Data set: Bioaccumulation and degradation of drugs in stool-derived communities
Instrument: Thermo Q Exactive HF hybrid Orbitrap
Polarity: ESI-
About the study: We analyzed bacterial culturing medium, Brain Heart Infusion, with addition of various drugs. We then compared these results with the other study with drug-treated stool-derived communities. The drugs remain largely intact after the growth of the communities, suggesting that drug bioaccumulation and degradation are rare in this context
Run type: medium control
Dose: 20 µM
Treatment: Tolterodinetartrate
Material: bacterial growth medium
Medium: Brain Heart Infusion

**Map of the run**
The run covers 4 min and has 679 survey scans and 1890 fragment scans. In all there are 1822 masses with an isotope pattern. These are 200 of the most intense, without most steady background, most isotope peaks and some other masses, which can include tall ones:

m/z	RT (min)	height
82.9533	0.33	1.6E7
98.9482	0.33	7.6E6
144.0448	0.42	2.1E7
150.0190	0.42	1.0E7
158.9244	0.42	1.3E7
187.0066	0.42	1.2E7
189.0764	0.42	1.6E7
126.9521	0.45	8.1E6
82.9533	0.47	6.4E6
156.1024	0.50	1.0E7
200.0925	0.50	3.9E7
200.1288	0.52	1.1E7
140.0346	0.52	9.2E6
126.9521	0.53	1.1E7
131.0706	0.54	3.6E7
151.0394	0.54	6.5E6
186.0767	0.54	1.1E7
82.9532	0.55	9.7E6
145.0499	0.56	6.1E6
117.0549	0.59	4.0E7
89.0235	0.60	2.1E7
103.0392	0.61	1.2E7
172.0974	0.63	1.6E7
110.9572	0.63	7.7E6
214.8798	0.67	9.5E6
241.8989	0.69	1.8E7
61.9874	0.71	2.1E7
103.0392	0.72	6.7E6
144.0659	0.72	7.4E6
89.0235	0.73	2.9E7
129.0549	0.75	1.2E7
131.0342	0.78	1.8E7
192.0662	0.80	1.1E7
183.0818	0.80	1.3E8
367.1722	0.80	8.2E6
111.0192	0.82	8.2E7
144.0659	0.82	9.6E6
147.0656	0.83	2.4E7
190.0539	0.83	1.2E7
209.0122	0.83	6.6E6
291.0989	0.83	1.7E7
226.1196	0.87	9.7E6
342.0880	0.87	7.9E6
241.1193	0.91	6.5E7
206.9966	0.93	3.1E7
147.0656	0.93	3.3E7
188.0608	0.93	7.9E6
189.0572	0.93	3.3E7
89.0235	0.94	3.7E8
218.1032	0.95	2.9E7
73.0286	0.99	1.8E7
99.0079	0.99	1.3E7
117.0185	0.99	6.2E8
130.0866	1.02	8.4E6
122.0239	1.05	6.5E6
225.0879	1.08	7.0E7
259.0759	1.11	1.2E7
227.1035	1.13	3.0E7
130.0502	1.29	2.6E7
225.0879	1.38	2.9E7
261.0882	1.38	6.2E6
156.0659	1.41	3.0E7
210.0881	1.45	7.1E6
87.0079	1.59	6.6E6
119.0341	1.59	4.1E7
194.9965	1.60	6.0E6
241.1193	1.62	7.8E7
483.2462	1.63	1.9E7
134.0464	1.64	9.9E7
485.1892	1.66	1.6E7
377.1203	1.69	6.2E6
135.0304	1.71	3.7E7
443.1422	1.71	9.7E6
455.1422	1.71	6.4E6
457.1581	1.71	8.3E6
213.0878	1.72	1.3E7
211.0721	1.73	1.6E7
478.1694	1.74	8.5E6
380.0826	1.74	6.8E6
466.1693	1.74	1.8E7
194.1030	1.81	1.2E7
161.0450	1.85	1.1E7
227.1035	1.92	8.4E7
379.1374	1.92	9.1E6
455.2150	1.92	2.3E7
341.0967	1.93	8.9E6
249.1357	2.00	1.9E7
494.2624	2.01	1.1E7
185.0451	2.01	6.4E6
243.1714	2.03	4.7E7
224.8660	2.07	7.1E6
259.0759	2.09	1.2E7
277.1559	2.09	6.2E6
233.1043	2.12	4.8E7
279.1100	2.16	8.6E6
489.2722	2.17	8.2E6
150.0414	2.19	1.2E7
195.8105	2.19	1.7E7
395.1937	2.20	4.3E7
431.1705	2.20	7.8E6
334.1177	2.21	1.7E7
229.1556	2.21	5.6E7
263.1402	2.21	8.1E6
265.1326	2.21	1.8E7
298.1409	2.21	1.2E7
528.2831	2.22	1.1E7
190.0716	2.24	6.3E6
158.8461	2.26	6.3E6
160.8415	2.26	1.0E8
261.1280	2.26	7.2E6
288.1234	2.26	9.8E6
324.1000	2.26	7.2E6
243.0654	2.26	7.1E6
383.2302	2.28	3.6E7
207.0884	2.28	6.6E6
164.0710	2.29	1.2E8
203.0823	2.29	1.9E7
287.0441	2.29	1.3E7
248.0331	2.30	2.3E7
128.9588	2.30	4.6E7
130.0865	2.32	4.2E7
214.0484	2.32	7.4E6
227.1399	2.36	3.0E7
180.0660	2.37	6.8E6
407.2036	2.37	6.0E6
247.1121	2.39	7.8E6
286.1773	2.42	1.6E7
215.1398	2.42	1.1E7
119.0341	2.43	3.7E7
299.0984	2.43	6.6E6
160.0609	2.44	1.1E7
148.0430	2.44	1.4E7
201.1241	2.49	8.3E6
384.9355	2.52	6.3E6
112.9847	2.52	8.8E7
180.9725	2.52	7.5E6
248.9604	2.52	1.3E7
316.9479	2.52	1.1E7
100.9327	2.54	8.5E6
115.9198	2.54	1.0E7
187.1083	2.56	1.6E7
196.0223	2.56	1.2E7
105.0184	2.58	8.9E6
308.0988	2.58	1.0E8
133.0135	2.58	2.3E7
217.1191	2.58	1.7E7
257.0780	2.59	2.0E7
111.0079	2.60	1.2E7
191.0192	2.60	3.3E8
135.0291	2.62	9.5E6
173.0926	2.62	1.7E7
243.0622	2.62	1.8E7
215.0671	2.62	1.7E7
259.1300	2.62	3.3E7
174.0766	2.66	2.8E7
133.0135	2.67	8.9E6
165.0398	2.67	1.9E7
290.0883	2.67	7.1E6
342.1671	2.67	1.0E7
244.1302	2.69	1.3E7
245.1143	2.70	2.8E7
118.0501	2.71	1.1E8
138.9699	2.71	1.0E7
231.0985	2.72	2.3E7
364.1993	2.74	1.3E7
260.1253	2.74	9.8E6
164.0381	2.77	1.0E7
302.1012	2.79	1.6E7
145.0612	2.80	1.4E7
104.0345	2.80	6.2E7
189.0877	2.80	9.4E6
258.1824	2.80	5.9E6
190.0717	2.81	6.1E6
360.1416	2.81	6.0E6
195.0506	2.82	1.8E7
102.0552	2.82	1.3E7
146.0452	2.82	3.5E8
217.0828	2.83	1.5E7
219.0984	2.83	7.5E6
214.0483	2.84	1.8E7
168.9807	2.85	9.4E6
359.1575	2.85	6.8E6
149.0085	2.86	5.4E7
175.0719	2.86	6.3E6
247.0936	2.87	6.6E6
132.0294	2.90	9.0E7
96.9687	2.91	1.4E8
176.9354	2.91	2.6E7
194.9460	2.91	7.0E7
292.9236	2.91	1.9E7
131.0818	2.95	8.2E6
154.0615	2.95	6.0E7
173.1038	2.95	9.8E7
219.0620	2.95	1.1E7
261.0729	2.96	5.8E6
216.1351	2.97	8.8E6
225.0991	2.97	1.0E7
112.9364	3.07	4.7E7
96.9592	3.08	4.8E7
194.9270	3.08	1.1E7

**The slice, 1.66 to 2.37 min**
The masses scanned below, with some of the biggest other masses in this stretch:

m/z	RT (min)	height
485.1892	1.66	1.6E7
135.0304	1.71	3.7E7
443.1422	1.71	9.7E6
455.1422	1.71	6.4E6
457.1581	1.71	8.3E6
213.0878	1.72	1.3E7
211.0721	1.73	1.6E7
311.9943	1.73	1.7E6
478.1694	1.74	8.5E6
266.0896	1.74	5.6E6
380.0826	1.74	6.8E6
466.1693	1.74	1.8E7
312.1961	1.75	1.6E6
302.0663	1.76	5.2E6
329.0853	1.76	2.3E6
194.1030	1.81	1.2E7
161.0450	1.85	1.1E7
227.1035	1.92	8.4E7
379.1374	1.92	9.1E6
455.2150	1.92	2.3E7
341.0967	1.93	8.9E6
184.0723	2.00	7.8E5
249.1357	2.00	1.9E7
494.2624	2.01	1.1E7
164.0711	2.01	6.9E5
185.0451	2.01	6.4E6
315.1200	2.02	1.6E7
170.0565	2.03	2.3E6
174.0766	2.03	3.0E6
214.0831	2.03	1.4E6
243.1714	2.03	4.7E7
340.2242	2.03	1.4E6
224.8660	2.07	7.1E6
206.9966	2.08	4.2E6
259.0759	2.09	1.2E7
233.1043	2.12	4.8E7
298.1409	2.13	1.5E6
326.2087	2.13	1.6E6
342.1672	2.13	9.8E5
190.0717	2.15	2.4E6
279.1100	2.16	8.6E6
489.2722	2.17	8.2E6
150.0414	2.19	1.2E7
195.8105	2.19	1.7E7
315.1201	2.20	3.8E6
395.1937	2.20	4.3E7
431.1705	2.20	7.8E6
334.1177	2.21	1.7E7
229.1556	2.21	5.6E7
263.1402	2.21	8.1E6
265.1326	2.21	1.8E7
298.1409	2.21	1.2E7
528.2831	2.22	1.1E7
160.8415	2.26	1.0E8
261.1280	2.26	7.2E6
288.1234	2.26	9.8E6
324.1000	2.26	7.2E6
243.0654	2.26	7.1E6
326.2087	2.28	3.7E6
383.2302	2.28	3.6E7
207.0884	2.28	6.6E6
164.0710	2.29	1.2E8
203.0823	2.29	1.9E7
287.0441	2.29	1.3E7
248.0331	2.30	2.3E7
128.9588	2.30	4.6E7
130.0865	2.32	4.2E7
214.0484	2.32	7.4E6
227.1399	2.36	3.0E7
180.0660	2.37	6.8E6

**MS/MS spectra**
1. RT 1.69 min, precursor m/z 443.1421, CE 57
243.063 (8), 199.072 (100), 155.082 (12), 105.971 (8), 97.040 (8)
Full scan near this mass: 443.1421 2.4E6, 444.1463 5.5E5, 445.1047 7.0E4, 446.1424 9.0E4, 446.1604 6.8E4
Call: Tentative formulas, best first: C15H28N2O11P-, score 0.09.

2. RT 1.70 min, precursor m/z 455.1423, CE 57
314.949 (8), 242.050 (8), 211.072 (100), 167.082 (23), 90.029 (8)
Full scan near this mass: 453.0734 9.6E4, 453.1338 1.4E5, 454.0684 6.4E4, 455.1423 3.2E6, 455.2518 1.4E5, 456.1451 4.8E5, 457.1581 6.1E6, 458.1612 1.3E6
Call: Tentative formulas, best first: C18H23N4O10-, score 0.34.

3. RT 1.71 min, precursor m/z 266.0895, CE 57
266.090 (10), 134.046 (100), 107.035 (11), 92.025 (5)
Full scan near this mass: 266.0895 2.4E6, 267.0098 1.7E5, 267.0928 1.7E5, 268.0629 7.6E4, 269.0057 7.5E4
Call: Likely Adenosine, Nc1ncnc2c1ncn2C1OC(CO)C(O)C1O (C10H13N5O4, [M-H]-). Confidence 0.78.
Ranked candidates for C10H13N5O4 [M-H]-:
  0.78 Adenosine, Nc1ncnc2c1ncn2C1OC(CO)C(O)C1O
  0.22 none of these
Peaks:
  92.025 C4H2N3-
  134.046 C5H4N5- deprotonated adenine
  266.090 precursor

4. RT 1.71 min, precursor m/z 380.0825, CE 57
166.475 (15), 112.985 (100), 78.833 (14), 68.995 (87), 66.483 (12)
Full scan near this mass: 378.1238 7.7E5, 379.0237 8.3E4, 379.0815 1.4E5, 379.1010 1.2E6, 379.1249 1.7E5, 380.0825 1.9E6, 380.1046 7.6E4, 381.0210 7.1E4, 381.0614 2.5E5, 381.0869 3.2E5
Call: Comes out with scan 3, and the two masses fit one molecule, C10H13N5O4, as [M-H]- there and [M+CF3COO]- here. Likely Adenosine, Nc1ncnc2c1ncn2C1OC(CO)C(O)C1O (C10H13N5O4, [M+CF3COO]-). Another ion of the same compound would help confirm this. Confidence 0.73.
Peaks:
  68.995 CF3-
  112.985 C2F3O2-

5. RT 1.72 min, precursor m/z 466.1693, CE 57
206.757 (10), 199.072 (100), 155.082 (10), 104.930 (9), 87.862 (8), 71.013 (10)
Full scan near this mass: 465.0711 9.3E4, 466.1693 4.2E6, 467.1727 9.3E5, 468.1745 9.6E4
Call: Tentative formulas, best first: C15H33NO13P-, score 0.14.

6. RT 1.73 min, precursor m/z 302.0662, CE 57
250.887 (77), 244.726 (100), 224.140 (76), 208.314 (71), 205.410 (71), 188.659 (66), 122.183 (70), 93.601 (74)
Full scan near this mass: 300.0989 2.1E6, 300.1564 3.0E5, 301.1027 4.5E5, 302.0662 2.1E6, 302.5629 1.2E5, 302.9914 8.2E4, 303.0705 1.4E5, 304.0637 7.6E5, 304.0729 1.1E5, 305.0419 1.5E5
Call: Elutes with scan 3, and the two masses fit one molecule, C10H13N5O4, as [M-H]- there and [M+Cl]- here. That would make the ion C10H13ClN5O4-.

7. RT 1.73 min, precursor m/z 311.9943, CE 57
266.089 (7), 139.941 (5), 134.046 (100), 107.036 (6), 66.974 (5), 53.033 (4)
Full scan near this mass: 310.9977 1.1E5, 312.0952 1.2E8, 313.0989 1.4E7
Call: Tentative formulas, best first: C8H11NO8PS-, score 0.31. The spectrum may be mixed.

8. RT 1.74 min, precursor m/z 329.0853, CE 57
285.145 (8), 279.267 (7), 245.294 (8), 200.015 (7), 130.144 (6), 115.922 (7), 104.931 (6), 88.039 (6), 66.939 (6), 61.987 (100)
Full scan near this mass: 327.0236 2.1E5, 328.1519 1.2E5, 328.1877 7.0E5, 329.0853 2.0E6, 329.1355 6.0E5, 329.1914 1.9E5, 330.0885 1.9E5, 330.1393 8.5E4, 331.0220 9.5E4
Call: Elutes with scan 3, and together they fit one molecule, C10H13N5O4, as [M-H]- there and [M+NO3]- here. Going by this scan only: Tentative formulas, best first: C8H18N4O8P-, score 0.33; C13H12F3N4O3-, score 0.28.

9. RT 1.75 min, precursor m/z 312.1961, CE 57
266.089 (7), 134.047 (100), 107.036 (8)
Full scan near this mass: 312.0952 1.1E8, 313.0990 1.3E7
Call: Tentative formulas, best first: C12H30N3O4S-, score 0.29. The spectrum may be mixed.

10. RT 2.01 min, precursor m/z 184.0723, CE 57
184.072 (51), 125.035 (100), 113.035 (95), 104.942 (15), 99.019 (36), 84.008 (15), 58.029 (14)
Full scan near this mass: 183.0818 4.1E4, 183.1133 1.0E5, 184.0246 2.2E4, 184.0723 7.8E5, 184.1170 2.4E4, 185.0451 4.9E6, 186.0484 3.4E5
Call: C7H10N3O3-; most likely C7H11N3O3 as [M-H]-. No structure assigned. Confidence 0.98.
Ranked candidates for C7H11N3O3 [M-H]-:
  0.15 3-[(2S)-3,6-dioxopiperazin-2-yl]propanamide, NC(=O)CCC1NC(=O)CNC1=O (in silico)
  0.03 2-(5-methyl-3,6-dioxopiperazin-2-yl)acetamide, CC1NC(=O)C(CC(N)=O)NC1=O
  0.82 none of these
Peaks:
  58.029 C2H4NO-
  84.008 C3H2NO2-
  99.019 C3H3N2O2-
  113.035 C4H5N2O2-
  125.035 C5H5N2O2-
  184.072 precursor

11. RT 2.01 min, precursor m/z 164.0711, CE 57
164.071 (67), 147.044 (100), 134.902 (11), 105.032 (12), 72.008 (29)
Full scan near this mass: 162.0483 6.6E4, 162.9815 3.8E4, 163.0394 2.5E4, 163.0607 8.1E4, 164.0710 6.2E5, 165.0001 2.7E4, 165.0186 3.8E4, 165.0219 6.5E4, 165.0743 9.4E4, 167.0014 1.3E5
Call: C9H10NO2-; most likely C9H11NO2 as [M-H]-. No structure assigned. Confidence 0.98.
Ranked candidates for C9H11NO2 [M-H]-:
  0.41 Phenylalanine, NC(Cc1ccccc1)C(=O)O
  0.59 none of these
Peaks:
  72.008 C2H2NO2-
  105.032 C7H5O-
  147.044 C9H7O2-
  164.071 precursor

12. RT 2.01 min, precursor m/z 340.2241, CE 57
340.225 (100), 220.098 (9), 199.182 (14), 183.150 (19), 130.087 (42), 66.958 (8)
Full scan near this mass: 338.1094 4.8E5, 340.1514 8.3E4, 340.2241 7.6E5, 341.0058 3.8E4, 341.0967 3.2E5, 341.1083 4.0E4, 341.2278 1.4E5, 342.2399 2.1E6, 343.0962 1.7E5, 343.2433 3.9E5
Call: C17H30N3O4-; most likely C17H31N3O4 as [M-H]-. No structure assigned. Confidence 0.99.
Peaks:
  130.087 C6H12NO2-
  183.150 C10H19N2O-
  199.182 C11H23N2O-
  340.225 precursor

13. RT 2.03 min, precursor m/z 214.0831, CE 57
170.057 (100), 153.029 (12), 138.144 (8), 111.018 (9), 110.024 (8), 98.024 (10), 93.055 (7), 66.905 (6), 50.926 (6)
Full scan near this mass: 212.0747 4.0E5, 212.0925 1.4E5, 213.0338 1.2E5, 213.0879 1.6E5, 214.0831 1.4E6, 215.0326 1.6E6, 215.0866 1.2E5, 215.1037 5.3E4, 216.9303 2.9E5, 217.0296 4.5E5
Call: C8H12N3O4-; most likely C8H13N3O4 as [M-H]-. No structure assigned. Confidence 0.97.
Peaks:
  93.055 C3H9O3-
  98.024 C4H4NO2-
  110.024 C5H4NO2-
  111.018 C4H3N2O2-
  153.029 C6H5N2O3-
  170.057 C6H8N3O3-

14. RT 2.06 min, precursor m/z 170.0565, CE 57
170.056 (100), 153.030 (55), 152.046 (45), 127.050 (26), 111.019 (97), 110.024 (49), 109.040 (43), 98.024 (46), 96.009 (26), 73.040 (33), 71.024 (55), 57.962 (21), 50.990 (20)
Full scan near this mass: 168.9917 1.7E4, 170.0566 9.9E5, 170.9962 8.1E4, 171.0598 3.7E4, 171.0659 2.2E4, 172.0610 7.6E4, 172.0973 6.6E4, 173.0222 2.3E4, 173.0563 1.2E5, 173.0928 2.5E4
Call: Appears at about the same time as scan 13, which has this ion among its fragments, so it may be a piece broken off in the ion source. From this scan alone: The ion is C6H8N3O3-. Confidence 1.00. Likely class: Carboxylic acids and derivatives.
Peaks:
  71.024 C2H3N2O-
  73.040 C2H5N2O-
  96.009 C4H2NO2-
  98.024 C4H4NO2-
  109.040 C5H5N2O-
  110.024 C5H4NO2-
  111.019 C4H3N2O2-
  127.050 C5H7N2O2-
  152.046 C6H6N3O2-
  153.030 C6H5N2O3-
  170.056 precursor

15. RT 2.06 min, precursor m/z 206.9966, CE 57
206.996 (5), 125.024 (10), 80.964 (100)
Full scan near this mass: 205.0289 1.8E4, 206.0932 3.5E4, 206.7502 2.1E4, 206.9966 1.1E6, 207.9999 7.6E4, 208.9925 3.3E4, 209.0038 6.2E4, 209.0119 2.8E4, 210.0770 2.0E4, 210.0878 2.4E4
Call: The ion is C6H7O6S-. Confidence 1.00.
Peaks:
  80.964 HO3S-
  125.024 C6H5O3-
  206.996 precursor

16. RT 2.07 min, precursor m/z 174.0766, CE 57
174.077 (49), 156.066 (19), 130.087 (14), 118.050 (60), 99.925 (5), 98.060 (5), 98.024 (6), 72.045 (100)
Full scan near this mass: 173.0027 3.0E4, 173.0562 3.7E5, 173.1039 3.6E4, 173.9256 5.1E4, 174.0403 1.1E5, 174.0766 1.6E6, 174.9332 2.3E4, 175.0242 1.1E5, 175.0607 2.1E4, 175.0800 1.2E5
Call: The ion is C7H12NO4-. Confidence 1.00. Likely class: Carboxylic acids and derivatives.
Peaks:
  72.045 C3H6NO-
  98.024 C4H4NO2-
  98.060 C5H8NO-
  118.050 C4H8NO3-
  130.087 C6H12NO2-
  156.066 C7H10NO3-
  174.077 precursor

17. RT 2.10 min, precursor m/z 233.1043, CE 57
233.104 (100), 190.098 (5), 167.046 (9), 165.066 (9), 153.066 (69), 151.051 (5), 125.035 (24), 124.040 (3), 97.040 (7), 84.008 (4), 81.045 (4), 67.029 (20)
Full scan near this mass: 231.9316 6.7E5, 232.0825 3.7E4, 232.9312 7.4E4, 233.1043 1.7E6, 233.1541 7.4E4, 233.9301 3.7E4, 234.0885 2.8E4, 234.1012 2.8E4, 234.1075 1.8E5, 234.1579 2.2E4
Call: Cyclo(his-pro), C11H14N4O2, [M-H]-, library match (level 2). SMILES C1CC2C(=O)NC(Cc3cnc[nH]3)C(=O)N2C1 No standard was run, so an isomer is possible. Belongs to Organic acids and derivatives / Carboxylic acids and derivatives.
Peaks:
  67.029 C3H3N2-
  81.045 C4H5N2- (piece *Cc1cnc[nH]1)
  84.008 C3H2NO2-
  97.040 C4H5N2O-
  125.035 C5H5N2O2-
  151.051 C7H7N2O2- (piece *C1NC(=O)C2CCCN2C1=O)
  153.066 C7H9N2O2- (piece *C1NC(=O)C2CCCN2C1=O)
  165.066 C8H9N2O2- (piece *CC1NC(=O)C2CCCN2C1=O)
  190.098 C10H12N3O-
  233.104 precursor

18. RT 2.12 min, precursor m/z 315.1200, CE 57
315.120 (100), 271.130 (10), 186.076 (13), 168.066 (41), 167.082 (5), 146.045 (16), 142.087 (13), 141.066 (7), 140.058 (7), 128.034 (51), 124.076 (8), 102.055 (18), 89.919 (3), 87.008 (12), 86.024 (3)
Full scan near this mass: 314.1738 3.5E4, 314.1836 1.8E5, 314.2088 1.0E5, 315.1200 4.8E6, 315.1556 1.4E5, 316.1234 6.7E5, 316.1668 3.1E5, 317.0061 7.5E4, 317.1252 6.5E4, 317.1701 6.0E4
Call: The ion is C13H19N2O7-. Confidence 1.00. Likely class: Carboxylic acids and derivatives.
Peaks:
  86.024 C3H4NO2-
  87.008 C3H3O3-
  102.055 C4H8NO2-
  124.076 C7H10NO-
  128.034 C5H6NO3-
  141.066 C6H9N2O2-
  142.087 C7H12NO2-
  146.045 C5H8NO4-
  167.082 C8H11N2O2-
  168.066 C8H10NO3-
  186.076 C8H12NO4-
  271.130 C12H19N2O5-
  315.120 precursor

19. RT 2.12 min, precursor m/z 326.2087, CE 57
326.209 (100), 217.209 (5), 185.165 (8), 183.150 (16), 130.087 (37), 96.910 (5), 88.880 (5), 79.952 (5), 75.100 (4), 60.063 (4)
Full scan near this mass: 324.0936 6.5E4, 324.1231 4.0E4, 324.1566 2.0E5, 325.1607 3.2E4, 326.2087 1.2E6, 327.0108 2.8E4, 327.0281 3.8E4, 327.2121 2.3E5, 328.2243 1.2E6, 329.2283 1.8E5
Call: C16H28N3O4-; most likely C16H29N3O4 as [M-H]-. No structure assigned. Confidence 0.95.
Ranked candidates for C16H29N3O4 [M-H]-:
  0.12 Diprotin B, CC(C)CC(NC(=O)C1CCCN1C(=O)C(N)C(C)C)C(=O)O
  0.04 CCC(C)C(NC(=O)C1CCCN1C(=O)C(N)C(C)C)C(=O)O
  0.84 none of these
Peaks:
  130.087 C6H12NO2-
  183.150 C10H19N2O-
  185.165 C10H21N2O-
  326.209 precursor

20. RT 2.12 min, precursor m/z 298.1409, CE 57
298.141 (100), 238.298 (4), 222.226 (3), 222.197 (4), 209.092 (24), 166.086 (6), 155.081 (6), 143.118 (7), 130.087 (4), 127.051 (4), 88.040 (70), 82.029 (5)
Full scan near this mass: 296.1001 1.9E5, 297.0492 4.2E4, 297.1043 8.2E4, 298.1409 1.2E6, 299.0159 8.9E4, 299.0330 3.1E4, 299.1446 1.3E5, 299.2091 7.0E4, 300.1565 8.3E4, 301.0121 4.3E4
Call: The ion is C13H20N3O5-. Confidence 1.00.
Peaks:
  82.029 C4H4NO-
  88.040 C3H6NO2-
  127.051 C5H7N2O2-
  130.087 C6H12NO2-
  143.118 C7H15N2O-
  155.081 C7H11N2O2-
  166.086 C9H12NO2-
  209.092 C10H13N2O3-
  298.141 precursor

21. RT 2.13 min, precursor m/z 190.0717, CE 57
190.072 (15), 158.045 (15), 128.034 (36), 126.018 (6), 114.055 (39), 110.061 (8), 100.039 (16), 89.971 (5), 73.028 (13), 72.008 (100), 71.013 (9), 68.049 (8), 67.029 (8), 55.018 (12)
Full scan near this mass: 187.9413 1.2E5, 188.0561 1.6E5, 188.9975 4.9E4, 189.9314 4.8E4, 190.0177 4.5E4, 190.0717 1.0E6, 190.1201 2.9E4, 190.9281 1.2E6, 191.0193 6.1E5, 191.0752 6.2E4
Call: C7H12NO5-; most likely C7H13NO5 as [M-H]-. No structure assigned. Confidence 0.99. Likely class: Carboxylic acids and derivatives.
Ranked candidates for C7H13NO5 [M-H]-:
  0.07 COC(=O)C(C)NC(CO)C(=O)O (in silico)
  0.03 COC(=O)C(CO)NC(C)C(=O)O (in silico)
  0.90 none of these
Peaks:
  55.018 C3H3O-
  68.049 C4H6N-
  71.013 C3H3O2-
  72.008 C2H2NO2-
  73.028 C3H5O2-
  100.039 C4H6NO2-
  110.061 C6H8NO-
  114.055 C5H8NO2-
  126.018 C5H4NO3-
  128.034 C5H6NO3-
  158.045 C6H8NO4-
  190.072 precursor

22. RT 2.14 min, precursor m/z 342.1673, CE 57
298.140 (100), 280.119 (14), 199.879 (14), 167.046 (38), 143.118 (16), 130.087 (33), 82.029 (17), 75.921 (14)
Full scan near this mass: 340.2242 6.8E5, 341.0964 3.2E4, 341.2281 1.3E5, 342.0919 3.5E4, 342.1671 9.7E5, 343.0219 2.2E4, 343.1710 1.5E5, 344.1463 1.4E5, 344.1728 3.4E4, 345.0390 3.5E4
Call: C15H24N3O6-; most likely C15H25N3O6 as [M-H]-. No structure assigned. Confidence 0.94.
Ranked candidates for C15H25N3O6 [M-H]-:
  0.06 CCC(C)C(NC(=O)C(NC(=O)C1CCC(=O)N1)C(C)O)C(=O)O (in silico)
  0.05 CC(C)CC(NC(=O)C(NC(=O)C1CCC(=O)N1)C(C)O)C(=O)O (in silico)
  0.89 none of these
Peaks:
  82.029 C4H4NO-
  130.087 C6H12NO2-
  143.118 C7H15N2O-
  167.046 C7H7N2O3-
  280.119 C14H18NO5-
  298.140 C13H20N3O5-

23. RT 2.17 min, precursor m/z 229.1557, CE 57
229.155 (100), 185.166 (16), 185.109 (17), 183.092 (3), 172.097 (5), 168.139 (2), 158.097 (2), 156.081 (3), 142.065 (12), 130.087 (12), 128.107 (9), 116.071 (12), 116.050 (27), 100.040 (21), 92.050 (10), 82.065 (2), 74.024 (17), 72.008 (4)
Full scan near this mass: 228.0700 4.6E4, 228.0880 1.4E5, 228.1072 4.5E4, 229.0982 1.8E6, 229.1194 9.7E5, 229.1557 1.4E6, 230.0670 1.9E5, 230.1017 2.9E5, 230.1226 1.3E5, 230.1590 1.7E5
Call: C11H21N2O3-; most likely C11H22N2O3 as [M-H]-. No structure assigned. Confidence 0.98.
Ranked candidates for C11H22N2O3 [M-H]-:
  0.10 Valylleucine, CC(C)CC(NC(=O)C(N)C(C)C)C(=O)O
  0.06 ValylIsoleucine, CCC(C)C(NC(=O)C(N)C(C)C)C(=O)O
  0.03 2-(3-aminopentanoylamino)-4-methylpentanoic acid, CCC(N)CC(=O)NC(CC(C)C)C(=O)O
  0.81 none of these
Peaks:
  72.008 C2H2NO2-
  74.024 C2H4NO2-
  82.065 C5H8N-
  92.050 C6H6N-
  100.040 C4H6NO2-
  116.050 C8H6N-
  116.071 C5H10NO2-
  128.107 C7H14NO-
  130.087 C6H12NO2-
  158.097 C11H12N-
  168.139 C10H18NO-
  172.097 C8H14NO3-
  185.166 C10H21N2O-
  229.155 precursor

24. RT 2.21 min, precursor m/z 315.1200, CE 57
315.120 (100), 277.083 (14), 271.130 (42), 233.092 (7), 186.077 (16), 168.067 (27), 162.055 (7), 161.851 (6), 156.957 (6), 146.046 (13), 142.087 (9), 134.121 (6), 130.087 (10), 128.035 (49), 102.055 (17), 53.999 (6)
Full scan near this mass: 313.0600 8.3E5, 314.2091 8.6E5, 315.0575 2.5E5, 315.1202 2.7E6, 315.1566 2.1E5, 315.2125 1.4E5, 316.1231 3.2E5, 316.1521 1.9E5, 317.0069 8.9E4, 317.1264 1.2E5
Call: C13H19N2O7-; most likely C13H20N2O7 as [M-H]-. No structure assigned. Confidence 0.94. Likely class: Carboxylic acids and derivatives.
Ranked candidates for C13H20N2O7 [M-H]-:
  0.11 CC(=O)C(=O)NC(C(=O)NC(CCC(=O)O)C(=O)O)C(C)C (in silico)
  0.89 none of these
Peaks:
  53.999 C2NO-
  102.055 C4H8NO2-
  128.035 C5H6NO3-
  130.087 C6H12NO2-
  142.087 C7H12NO2-
  146.046 C5H8NO4-
  162.055 C9H8NO2-
  168.067 C8H10NO3-
  186.077 C8H12NO4-
  233.092 C12H13N2O3-
  271.130 C12H19N2O5-
  315.120 precursor

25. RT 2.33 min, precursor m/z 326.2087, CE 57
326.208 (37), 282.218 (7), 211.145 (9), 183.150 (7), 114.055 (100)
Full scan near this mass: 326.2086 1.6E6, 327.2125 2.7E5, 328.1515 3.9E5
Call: C16H28N3O4-; most likely C16H29N3O4 as [M-H]-. No structure assigned. Confidence 0.99. Likely class: Carboxylic acids and derivatives.
Peaks:
  114.055 C5H8NO2-
  183.150 C10H19N2O-
  211.145 C11H19N2O2-
  282.218 C15H28N3O2-
  326.208 precursor

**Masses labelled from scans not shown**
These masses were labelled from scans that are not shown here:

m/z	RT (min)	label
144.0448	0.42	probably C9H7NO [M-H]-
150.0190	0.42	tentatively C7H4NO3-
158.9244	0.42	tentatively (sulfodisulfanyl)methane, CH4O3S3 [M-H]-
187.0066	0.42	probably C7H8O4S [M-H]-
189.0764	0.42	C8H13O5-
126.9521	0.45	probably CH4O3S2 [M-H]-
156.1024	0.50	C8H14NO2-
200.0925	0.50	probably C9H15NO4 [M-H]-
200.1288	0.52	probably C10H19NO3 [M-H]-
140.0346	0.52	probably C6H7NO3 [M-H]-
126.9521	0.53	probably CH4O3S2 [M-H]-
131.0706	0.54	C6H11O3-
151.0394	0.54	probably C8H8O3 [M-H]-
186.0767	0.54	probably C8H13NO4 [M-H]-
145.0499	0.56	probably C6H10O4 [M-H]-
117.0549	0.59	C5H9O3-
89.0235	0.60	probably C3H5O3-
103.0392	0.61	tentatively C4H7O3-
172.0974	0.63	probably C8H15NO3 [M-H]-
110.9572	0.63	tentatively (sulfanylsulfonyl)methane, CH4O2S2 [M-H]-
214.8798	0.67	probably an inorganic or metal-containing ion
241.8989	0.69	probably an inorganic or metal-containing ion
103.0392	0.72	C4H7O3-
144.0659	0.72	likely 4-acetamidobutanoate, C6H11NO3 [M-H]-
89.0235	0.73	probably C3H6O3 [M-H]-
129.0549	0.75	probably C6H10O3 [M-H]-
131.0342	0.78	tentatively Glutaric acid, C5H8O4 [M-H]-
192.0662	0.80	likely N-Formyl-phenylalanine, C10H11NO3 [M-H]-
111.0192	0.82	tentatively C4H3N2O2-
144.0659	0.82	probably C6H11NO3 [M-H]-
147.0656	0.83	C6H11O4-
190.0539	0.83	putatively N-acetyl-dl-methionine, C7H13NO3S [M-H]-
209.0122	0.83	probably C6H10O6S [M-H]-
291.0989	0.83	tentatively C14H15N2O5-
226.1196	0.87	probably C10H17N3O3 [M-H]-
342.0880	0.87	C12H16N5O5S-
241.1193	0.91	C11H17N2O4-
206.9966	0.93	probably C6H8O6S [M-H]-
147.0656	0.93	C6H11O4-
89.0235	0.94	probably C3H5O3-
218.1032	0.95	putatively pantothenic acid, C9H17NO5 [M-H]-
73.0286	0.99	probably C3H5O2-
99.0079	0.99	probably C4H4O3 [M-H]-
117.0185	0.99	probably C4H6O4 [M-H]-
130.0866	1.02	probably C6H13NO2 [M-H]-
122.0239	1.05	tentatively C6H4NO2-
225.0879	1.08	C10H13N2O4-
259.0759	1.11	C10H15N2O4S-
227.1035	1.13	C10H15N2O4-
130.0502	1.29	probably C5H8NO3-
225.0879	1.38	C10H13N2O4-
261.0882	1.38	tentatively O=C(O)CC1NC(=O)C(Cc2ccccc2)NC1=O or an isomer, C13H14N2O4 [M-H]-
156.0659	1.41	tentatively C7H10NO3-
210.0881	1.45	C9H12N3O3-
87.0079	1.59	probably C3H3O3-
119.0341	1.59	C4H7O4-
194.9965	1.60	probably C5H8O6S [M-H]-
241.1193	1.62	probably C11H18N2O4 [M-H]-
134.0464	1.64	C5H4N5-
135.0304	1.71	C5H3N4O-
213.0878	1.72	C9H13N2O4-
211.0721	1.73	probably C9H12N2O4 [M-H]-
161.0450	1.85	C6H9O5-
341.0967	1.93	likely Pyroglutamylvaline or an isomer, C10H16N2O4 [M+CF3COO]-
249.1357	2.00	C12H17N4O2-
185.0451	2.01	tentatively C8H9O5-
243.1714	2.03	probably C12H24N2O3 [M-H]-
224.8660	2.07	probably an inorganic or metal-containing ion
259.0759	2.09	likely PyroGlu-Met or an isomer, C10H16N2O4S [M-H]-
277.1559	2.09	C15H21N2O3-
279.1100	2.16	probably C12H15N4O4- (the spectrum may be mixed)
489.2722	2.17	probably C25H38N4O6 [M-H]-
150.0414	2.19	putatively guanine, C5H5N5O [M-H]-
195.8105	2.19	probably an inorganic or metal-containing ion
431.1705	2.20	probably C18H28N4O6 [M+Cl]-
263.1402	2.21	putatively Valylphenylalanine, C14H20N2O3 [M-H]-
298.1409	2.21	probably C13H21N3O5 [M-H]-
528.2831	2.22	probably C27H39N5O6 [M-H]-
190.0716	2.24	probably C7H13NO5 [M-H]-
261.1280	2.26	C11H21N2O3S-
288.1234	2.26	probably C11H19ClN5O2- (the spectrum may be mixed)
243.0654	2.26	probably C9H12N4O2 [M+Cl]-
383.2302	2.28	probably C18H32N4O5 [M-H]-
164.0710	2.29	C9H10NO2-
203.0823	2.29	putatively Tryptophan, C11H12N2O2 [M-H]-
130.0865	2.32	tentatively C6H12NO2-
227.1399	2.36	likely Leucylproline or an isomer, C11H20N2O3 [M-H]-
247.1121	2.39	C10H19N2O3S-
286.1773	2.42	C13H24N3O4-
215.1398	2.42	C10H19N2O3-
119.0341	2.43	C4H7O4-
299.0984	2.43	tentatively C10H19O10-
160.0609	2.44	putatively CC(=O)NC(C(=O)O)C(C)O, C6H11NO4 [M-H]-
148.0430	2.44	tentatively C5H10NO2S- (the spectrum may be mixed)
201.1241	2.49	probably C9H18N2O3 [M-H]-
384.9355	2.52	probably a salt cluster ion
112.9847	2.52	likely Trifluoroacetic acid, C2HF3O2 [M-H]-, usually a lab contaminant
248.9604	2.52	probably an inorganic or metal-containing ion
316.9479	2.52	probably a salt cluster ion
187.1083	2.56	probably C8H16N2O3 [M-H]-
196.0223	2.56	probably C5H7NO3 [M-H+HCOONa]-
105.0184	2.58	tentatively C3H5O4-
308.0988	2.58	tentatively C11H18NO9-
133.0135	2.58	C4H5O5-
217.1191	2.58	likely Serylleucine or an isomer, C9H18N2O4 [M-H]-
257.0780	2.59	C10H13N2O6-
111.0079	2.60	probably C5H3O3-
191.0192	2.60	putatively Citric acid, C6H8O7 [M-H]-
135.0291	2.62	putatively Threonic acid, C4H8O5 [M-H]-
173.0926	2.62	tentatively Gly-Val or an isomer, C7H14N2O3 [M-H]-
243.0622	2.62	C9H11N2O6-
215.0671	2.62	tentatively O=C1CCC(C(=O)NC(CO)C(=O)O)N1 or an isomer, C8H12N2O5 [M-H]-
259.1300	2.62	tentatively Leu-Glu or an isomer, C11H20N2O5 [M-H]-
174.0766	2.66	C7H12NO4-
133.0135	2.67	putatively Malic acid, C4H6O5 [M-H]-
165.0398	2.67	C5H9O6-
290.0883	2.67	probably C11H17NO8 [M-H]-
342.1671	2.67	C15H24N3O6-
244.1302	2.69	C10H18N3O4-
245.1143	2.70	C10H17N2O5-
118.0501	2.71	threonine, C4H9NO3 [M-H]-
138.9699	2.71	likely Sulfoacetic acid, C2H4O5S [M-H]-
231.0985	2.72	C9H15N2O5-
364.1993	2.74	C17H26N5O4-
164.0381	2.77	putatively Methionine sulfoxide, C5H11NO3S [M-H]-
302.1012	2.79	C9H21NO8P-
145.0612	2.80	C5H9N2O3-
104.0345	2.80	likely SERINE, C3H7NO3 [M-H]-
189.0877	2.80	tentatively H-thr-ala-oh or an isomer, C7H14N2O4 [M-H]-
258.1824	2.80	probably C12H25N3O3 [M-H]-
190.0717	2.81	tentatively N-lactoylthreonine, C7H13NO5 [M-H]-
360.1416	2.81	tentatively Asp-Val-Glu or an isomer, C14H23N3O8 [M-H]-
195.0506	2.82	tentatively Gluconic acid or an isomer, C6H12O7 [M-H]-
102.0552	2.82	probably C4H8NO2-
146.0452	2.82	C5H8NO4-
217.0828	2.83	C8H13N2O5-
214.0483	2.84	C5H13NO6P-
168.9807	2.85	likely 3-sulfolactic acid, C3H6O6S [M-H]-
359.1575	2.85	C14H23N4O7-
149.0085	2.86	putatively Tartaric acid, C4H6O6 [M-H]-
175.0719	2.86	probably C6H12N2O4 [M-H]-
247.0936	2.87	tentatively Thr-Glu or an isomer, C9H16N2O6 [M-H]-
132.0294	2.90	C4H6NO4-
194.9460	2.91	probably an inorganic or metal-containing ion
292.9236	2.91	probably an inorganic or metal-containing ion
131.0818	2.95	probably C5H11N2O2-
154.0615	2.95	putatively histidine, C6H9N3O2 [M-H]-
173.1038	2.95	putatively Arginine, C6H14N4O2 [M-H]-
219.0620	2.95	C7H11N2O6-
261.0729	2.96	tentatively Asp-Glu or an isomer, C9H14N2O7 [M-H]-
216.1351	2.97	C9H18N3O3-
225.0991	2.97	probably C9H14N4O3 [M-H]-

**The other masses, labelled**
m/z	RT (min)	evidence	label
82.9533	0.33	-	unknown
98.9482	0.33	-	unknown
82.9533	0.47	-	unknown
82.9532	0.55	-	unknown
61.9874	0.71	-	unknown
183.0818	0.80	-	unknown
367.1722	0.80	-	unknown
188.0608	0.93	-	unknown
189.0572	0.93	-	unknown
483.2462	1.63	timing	probably [2M-H]- of the molecule that gives 241.1193 (C11H18N2O4)
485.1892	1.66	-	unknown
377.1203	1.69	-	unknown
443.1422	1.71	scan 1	unknown
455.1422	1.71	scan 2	unknown
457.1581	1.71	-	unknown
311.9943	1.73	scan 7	unknown
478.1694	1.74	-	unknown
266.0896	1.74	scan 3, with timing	probably [M-H]- of the molecule that gives 380.0826 (likely Adenosine)
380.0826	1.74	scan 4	likely Adenosine, C10H13N5O4 [M+CF3COO]-
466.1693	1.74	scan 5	unknown
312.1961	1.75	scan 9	unknown
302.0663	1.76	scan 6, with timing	probably [M+Cl]- of the molecule that gives 380.0826 (likely Adenosine)
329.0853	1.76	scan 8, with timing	probably [M+NO3]- of the molecule that gives 380.0826 (likely Adenosine)
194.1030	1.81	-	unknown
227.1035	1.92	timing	probably [M-H]- of the molecule that gives 341.0967 (likely Pyroglutamylvaline or an isomer)
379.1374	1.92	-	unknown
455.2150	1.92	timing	probably [2M-H]- of the molecule that gives 341.0967 (likely Pyroglutamylvaline or an isomer)
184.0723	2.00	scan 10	probably C7H11N3O3 [M-H]-
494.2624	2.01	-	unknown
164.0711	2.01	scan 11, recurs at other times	probably C9H11NO2 [M-H]- (perhaps background, or a peak's tail)
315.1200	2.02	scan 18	C13H19N2O7-
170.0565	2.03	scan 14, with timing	C6H8N3O3-, probably an in-source fragment of the molecule that gives 214.0831 (C8H13N3O4)
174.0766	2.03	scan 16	C7H12NO4-
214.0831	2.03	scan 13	probably C8H13N3O4 [M-H]-
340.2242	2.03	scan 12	probably C17H31N3O4 [M-H]-
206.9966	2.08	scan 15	C6H7O6S-
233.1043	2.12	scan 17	putatively Cyclo(his-pro), C11H14N4O2 [M-H]-
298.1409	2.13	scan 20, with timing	C13H20N3O5-, probably an in-source fragment of the molecule that gives 342.1672 (C15H25N3O6)
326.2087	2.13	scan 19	probably C16H29N3O4 [M-H]-
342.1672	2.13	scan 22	probably C15H25N3O6 [M-H]-
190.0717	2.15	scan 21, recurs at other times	probably C7H13NO5 [M-H]- (perhaps background, or a peak's tail)
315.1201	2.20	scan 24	probably C13H20N2O7 [M-H]-
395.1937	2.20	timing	probably [M-H]- of the molecule that gives 431.1705 (C18H28N4O6)
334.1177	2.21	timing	probably [M+Cl]- of the molecule that gives 298.1409 (C13H21N3O5)
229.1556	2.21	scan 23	probably C11H22N2O3 [M-H]-
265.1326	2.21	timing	probably [M+Cl]- of the molecule that gives 229.1556 (C11H22N2O3)
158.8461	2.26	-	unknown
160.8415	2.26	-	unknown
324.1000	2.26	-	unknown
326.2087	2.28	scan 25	probably C16H29N3O4 [M-H]-
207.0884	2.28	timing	probably [M-H]- of the molecule that gives 243.0654 (C9H12N4O2)
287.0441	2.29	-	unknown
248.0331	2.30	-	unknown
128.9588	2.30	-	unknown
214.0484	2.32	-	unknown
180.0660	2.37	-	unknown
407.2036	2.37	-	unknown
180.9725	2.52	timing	probably [M-H+HCOONa]- of the molecule that gives 112.9847 (likely Trifluoroacetic acid), usually a lab contaminant
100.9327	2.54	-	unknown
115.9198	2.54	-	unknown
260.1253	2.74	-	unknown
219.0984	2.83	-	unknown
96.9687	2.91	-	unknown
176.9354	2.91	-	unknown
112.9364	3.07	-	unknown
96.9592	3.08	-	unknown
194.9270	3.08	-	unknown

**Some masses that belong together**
- At 1.62 min, 2 masses probably come from one molecule, C11H18N2O4: 241.1193 [M-H]- and 483.2462 [2M-H]-.
- At 1.74 min, 4 masses probably come from one molecule, likely Adenosine (C10H13N5O4): 380.0826 [M+CF3COO]-, 266.0896 [M-H]-, 302.0663 [M+Cl]- and 329.0853 [M+NO3]-.
- At 1.93 min, 3 masses probably come from one molecule, likely Pyroglutamylvaline or an isomer (C10H16N2O4): 341.0967 [M+CF3COO]-, 227.1035 [M-H]- and 455.2150 [2M-H]-.
- At 2.03 min, 2 masses probably come from one molecule, C8H13N3O4: 214.0831 [M-H]- and 170.0565 fragment.
- At 2.13 min, 2 masses probably come from one molecule, C15H25N3O6: 342.1672 [M-H]- and 298.1409 fragment.
- At 2.20 min, 2 masses probably come from one molecule, C18H28N4O6: 431.1705 [M+Cl]- and 395.1937 [M-H]-.
- At 2.21 min, 2 masses probably come from one molecule, C11H22N2O3: 229.1556 [M-H]- and 265.1326 [M+Cl]-.
- At 2.21 min, 2 masses probably come from one molecule, C13H21N3O5: 298.1409 [M-H]- and 334.1177 [M+Cl]-.
- At 2.26 min, 2 masses probably come from one molecule, C9H12N4O2: 243.0654 [M+Cl]- and 207.0884 [M-H]-.
- At 2.52 min, 2 masses probably come from one molecule, likely Trifluoroacetic acid (C2HF3O2), usually a lab contaminant: 112.9847 [M-H]- and 180.9725 [M-H+HCOONa]-.